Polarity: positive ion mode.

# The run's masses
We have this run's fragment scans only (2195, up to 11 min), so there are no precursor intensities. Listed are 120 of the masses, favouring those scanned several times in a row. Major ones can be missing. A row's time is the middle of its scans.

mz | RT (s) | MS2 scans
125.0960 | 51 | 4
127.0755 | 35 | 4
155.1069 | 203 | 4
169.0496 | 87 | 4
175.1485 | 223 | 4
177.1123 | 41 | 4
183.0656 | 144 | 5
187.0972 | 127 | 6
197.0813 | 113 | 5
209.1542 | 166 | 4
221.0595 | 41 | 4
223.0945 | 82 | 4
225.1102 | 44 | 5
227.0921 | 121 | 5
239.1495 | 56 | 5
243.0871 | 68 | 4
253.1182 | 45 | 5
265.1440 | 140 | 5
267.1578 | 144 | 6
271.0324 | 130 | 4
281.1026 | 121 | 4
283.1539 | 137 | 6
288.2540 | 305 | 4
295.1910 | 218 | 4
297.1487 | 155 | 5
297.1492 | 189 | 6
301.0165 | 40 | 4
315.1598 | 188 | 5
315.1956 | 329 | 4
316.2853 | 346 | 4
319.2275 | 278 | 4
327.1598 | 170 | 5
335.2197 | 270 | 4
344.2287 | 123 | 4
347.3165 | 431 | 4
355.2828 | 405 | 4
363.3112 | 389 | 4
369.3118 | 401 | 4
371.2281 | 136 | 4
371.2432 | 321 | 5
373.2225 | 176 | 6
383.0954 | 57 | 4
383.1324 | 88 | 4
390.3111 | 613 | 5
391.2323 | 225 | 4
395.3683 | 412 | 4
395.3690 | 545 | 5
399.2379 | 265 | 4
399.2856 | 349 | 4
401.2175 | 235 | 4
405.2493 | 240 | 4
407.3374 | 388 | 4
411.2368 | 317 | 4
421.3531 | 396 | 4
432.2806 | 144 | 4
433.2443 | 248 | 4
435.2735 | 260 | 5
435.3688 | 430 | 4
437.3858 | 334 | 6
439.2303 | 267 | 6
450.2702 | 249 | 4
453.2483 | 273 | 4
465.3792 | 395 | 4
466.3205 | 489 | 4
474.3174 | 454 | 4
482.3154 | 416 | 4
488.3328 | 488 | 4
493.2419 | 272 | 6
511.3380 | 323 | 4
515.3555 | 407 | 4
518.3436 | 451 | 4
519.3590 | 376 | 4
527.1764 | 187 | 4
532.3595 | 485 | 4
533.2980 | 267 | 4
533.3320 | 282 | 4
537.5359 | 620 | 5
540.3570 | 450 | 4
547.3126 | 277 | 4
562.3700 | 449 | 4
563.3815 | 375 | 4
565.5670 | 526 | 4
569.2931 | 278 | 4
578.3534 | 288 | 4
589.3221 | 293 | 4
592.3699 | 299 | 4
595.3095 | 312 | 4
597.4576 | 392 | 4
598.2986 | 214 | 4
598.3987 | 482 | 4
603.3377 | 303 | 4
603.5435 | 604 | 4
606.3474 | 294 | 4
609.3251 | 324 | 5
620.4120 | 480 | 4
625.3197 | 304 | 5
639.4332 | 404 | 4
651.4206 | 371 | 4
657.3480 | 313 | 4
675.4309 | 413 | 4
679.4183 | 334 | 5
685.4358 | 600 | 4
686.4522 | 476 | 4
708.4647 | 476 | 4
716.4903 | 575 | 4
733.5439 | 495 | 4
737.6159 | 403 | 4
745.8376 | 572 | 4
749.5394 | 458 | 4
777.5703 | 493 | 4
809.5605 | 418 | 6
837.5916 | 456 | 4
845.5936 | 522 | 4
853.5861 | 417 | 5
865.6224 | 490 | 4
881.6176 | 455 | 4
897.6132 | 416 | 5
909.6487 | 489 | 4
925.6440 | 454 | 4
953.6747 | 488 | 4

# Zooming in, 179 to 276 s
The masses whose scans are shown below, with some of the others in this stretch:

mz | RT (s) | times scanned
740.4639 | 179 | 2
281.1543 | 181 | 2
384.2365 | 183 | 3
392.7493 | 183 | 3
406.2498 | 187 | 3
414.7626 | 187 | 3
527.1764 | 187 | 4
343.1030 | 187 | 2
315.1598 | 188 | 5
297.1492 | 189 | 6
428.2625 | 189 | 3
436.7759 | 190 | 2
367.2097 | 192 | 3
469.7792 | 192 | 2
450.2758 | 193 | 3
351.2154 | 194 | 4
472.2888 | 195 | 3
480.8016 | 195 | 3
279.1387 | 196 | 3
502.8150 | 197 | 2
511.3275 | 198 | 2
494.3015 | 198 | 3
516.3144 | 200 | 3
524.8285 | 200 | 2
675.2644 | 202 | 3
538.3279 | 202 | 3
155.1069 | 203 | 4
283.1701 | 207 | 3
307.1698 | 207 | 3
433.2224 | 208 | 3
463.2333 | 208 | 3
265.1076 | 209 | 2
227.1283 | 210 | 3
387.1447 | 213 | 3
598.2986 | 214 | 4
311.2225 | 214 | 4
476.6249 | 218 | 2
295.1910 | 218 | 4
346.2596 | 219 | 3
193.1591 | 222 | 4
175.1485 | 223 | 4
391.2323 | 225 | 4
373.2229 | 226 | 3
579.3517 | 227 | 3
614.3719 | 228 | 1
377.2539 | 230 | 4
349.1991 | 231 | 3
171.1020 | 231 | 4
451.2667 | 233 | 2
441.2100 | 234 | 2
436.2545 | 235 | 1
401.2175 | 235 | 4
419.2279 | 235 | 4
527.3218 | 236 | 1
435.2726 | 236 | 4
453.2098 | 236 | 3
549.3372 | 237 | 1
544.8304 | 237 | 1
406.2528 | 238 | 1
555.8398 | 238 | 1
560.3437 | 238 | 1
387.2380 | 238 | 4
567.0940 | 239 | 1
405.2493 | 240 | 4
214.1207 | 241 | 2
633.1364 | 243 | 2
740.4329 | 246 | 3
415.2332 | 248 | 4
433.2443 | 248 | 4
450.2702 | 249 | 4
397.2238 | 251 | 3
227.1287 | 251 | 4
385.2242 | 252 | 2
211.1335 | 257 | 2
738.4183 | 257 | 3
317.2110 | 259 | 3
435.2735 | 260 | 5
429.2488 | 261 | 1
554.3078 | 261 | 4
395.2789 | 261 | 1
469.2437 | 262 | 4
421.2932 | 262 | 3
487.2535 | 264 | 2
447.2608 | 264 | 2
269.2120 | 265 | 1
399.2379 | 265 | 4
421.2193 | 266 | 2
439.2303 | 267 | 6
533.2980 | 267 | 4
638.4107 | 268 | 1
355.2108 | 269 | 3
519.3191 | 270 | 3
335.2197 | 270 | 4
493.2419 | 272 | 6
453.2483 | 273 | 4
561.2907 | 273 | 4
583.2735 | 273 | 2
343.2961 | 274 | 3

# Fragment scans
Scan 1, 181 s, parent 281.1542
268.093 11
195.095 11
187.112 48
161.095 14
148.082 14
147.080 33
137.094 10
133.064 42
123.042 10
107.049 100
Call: Ion formula C19H21O2+; adduct and structure open.
Assigned peaks: 107.049 C7H7O+ | 133.064 C9H9O+ | 147.080 C10H11O+ | 187.112 C13H15O+ (loss of C6H6O)

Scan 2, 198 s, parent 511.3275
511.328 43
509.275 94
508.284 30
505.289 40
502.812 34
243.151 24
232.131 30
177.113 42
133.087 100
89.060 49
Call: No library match. No formula scored well. By mass alone: 89.060 C4H9O2+. Often a marker: 89.060 (polyethylene glycol unit); isomers are possible.

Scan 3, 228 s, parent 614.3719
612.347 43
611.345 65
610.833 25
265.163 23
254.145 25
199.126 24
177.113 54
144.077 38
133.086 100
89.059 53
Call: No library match. No formula scored well. By mass alone: 144.077 C5H10N3O2+, 133.086 C6H13O3+. Often a marker: 133.086 (polyethylene glycol unit); isomers are possible.

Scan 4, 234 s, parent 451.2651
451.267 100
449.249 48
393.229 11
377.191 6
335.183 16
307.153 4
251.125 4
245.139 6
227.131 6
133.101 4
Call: Best ion formula, uncertain: C23H40NaO7+. A better scan would help confirm this.

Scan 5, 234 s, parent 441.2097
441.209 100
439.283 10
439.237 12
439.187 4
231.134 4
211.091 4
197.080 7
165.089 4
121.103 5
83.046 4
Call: Best ion formula, uncertain: C20H34NaO9+. Another ion of the same compound would help confirm this.

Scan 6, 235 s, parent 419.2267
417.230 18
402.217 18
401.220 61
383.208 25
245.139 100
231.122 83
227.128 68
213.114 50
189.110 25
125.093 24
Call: Best ion formula, uncertain: C20H35O9+. Another ion of the same compound would help confirm this.

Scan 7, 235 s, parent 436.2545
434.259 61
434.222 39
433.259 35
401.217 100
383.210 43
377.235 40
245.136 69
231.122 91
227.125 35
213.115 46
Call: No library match. No formula scored well. Neutral losses: H2O + NH3 to 401.217.

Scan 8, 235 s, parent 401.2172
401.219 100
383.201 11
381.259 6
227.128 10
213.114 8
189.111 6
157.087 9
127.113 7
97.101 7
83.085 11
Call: Best ion formula, uncertain: C20H33O8+.

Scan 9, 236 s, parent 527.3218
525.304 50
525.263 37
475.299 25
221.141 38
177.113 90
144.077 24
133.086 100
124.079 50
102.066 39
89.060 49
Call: Ion formula C28H47O9+; adduct and structure open.

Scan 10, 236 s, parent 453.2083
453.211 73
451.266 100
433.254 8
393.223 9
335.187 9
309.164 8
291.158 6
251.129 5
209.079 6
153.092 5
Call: Best ion formula, uncertain: C21H34NaO9+. Another ion of the same compound would help confirm this.

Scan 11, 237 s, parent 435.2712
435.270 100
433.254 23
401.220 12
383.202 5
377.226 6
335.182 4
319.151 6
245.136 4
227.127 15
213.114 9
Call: Best ion formula, uncertain: C23H40NaO6+. A better scan would help confirm this.

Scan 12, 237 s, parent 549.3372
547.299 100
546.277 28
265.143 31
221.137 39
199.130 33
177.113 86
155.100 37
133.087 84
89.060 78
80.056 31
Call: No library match. No formula scored well. By mass alone: 89.060 C4H9O2+. Often a marker: 89.060 (polyethylene glycol unit); isomers are possible.

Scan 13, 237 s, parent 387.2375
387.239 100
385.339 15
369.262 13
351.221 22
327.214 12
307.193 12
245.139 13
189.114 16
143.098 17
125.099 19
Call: Best ion formula, uncertain: C20H35O7+. A better scan would help confirm this.

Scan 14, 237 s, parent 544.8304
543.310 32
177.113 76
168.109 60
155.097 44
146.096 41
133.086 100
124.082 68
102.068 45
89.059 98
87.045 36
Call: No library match. No formula scored well. By mass alone: 146.096 C10H12N+, 133.086 C6H13O3+, 89.059 C4H9O2+. Often a marker: 133.086 (polyethylene glycol unit), 89.059 (polyethylene glycol unit); isomers are possible.

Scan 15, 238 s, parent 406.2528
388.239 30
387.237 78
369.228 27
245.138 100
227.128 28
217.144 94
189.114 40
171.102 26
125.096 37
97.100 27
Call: Best ion formula, uncertain: C20H37O8+. The selected precursor is its M+1 isotope peak.

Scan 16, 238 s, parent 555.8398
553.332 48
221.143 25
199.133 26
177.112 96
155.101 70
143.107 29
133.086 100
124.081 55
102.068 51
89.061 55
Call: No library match. No formula scored well. By mass alone: 143.107 C8H15O2+, 133.086 C6H13O3+. Often a marker: 133.086 (polyethylene glycol unit); isomers are possible.

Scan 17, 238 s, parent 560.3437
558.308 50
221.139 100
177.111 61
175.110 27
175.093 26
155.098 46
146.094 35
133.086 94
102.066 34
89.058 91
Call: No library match. No formula scored well. By mass alone: 133.086 C6H13O3+, 102.066 C3H8N3O+. Often a marker: 133.086 (polyethylene glycol unit); isomers are possible.

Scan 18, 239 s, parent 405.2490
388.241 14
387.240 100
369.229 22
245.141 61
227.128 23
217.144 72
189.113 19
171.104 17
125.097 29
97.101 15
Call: Ion formula C20H37O8+; adduct and structure open.

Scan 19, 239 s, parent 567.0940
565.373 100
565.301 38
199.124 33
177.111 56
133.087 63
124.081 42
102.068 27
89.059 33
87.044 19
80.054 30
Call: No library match. No formula scored well. By mass alone: 133.087 C6H13O3+, 89.059 C4H9O2+, 87.044 C4H7O2+. Often a marker: 133.087 (polyethylene glycol unit), 89.059 (polyethylene glycol unit); isomers are possible.

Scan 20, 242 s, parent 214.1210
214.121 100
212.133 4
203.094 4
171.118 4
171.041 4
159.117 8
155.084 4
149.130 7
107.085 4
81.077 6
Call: Best ion formula, uncertain: C12H17NNaO+. Another ion of the same compound would help confirm this.

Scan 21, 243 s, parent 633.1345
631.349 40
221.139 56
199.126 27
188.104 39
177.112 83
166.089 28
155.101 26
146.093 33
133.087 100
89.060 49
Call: Best formula C21H22F2N8O13 as [M+H]+; not identified further.
Assigned peaks: 89.060 C4H9O2+ | 133.087 C6H13O3+ | 146.093 C5H12N3O2+ | 177.112 C8H17O4+ | 188.104 C7H14N3O3+

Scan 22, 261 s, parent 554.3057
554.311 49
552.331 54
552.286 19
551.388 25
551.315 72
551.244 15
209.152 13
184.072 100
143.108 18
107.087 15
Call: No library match. No formula scored well.

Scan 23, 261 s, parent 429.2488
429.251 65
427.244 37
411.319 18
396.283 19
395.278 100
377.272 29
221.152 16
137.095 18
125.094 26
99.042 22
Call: Best ion formula, uncertain: C22H37O8+. A better scan would help confirm this. Much of the strong signal is not assigned to this ion.

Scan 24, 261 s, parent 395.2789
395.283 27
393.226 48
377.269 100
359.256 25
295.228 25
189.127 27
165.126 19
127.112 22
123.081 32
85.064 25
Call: Ion formula C23H39O5+; adduct and structure open. A better scan would help confirm this.

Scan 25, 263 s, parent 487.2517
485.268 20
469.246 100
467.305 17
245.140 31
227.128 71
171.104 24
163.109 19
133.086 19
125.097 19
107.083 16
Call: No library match. No formula scored well. By mass alone: 133.086 C6H13O3+. Often a marker: 133.086 (polyethylene glycol unit); isomers are possible.

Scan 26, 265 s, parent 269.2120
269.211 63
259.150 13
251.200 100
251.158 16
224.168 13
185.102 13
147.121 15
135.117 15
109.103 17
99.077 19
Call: Ion formula C16H29O3+; adduct and structure open. A better scan would help confirm this.

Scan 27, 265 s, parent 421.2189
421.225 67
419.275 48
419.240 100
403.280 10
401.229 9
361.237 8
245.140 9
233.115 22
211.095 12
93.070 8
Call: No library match. No formula scored well. By mass alone: 93.070 C7H9+.

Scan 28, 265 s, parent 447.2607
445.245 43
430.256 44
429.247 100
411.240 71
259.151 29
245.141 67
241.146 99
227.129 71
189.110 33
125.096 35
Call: Best ion formula, uncertain: C23H35N4O5+. A better scan would help confirm this.

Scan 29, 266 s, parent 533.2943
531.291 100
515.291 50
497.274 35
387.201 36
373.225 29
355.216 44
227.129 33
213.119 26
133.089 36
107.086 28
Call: Best ion formula, uncertain: C24H46NaO11+. The call may need more than this one scan.

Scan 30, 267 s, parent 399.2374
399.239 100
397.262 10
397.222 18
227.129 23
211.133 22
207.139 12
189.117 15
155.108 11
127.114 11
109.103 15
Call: Best ion formula, uncertain: C21H35O7+. A better scan would help confirm this.

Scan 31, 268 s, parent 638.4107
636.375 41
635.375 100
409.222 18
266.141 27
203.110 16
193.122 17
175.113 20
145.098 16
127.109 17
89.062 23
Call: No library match. No formula scored well.

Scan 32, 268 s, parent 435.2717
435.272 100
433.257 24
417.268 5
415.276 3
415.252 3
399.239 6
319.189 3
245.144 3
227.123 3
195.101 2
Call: Best ion formula, uncertain: C23H40NaO6+. A better scan would help confirm this.

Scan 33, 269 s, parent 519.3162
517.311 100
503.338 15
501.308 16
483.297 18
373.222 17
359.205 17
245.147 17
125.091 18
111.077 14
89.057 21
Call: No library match. No formula scored well.

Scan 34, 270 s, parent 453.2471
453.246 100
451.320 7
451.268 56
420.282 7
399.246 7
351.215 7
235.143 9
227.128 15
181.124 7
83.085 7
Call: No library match. No formula scored well.

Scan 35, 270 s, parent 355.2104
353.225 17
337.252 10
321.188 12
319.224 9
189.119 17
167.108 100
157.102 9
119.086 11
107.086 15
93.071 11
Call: Best ion formula, uncertain: C19H31O6+. A better scan would help confirm this.
Assigned peaks: 107.086 C8H11+ | 119.086 C9H11+ | 157.102 C12H13+ | 167.108 C10H15O2+

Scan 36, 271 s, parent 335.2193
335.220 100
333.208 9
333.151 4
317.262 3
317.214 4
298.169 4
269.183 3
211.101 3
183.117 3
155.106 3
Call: Best ion formula, uncertain: C18H32NaO4+. A better scan would help confirm this.

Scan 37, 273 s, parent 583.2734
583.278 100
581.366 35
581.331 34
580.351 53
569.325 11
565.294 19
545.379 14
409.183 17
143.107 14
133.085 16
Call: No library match. No formula scored well. By mass alone: 143.107 C8H15O2+.

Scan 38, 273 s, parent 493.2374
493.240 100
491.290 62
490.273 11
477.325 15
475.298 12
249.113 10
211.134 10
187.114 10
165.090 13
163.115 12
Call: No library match. No formula scored well.

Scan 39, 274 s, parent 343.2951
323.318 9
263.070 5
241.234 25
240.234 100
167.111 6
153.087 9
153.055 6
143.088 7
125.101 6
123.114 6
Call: Ion formula C19H39N2O3+; adduct and structure open. A better scan would help confirm this.

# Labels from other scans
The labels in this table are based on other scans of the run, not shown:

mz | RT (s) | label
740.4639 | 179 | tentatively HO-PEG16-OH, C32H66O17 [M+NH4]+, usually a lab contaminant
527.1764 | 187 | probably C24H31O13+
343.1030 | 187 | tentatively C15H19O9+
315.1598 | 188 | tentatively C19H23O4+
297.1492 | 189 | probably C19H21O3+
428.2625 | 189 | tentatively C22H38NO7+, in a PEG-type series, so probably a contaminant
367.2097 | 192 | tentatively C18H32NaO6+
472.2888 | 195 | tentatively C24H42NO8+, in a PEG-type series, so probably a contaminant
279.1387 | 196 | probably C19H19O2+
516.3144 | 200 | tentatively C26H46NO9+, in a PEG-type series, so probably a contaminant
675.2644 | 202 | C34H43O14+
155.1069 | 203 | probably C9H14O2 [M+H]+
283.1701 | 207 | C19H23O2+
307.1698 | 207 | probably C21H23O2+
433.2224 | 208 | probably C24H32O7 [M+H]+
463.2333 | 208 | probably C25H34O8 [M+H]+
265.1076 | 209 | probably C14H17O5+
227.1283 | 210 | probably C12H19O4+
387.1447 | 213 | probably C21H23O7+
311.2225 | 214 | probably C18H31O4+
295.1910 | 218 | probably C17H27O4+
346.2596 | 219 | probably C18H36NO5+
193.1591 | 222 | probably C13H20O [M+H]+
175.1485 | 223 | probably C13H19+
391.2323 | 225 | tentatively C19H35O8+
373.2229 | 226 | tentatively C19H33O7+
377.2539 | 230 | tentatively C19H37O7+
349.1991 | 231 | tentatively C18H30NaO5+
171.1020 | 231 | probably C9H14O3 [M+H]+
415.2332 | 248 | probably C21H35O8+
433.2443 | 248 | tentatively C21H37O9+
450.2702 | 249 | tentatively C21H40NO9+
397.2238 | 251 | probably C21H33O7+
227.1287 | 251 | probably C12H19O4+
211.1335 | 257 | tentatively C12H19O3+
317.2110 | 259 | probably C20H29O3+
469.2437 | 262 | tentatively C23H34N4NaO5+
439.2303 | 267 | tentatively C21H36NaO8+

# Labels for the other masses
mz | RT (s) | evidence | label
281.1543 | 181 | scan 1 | C19H21O2+
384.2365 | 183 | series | likely a PEG-type polymer or detergent, in a series with steps of C2H4O
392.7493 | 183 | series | likely a PEG-type polymer or detergent, in a series with steps of C2H4O
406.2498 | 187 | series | likely a PEG-type polymer or detergent, in a series with steps of C2H4O
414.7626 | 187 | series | likely a PEG-type polymer or detergent, in a series with steps of C2H4O
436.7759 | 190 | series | likely a PEG-type polymer or detergent, in a series with steps of C2H4O
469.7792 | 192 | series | likely a PEG-type polymer or detergent, in a series with steps of C2H4O
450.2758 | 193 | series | likely a PEG-type polymer or detergent, in a series with steps of C2H4O
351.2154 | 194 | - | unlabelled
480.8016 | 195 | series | likely a PEG-type polymer or detergent, in a series with steps of C2H4O
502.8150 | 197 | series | likely a PEG-type polymer or detergent, in a series with steps of C2H4O
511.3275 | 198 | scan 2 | unlabelled
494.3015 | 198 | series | likely a PEG-type polymer or detergent, in a series with steps of C2H4O
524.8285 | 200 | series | likely a PEG-type polymer or detergent, in a series with steps of C2H4O
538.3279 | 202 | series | likely a PEG-type polymer or detergent, in a series with steps of C2H4O
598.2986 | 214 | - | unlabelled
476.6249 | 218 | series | likely a PEG-type polymer or detergent, in a series with steps of C2H4O
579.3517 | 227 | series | likely a PEG-type polymer or detergent, in a series with steps of C2H4O
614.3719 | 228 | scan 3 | unlabelled
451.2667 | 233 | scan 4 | tentatively C23H40NaO7+
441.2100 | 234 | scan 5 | tentatively C20H34NaO9+
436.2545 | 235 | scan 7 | unlabelled
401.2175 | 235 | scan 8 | tentatively C20H33O8+
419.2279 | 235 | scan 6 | tentatively C20H35O9+
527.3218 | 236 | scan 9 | probably C28H47O9+
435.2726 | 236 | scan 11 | tentatively C23H40NaO6+
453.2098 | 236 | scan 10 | tentatively C21H34NaO9+
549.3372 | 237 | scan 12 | unlabelled
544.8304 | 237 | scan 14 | unlabelled
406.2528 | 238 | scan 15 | perhaps an isotope peak of C20H37O8+
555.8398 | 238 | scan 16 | unlabelled
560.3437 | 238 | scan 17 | unlabelled
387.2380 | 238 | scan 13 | tentatively C20H35O7+
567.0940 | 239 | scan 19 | unlabelled
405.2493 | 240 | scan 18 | probably C20H37O8+
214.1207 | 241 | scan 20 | tentatively C12H17NNaO+
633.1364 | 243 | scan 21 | probably C21H22F2N8O13 [M+H]+
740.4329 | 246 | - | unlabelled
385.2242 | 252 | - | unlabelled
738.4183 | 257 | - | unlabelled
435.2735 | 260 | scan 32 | tentatively C23H40NaO6+
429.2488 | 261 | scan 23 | tentatively C22H37O8+ (the spectrum may be mixed)
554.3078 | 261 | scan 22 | unlabelled
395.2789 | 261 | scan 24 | probably C23H39O5+
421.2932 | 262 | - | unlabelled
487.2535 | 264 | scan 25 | unlabelled
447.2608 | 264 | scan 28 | tentatively C23H35N4O5+
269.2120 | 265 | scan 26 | probably C16H29O3+
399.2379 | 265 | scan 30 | tentatively C21H35O7+
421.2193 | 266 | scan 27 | unlabelled
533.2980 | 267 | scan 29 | tentatively C24H46NaO11+
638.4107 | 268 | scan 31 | unlabelled
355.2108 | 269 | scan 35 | tentatively C19H31O6+
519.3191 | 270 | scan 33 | unlabelled
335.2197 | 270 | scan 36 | tentatively C18H32NaO4+
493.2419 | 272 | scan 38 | unlabelled
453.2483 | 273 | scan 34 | unlabelled
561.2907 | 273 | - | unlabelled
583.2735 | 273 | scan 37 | unlabelled
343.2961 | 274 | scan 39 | probably C19H39N2O3+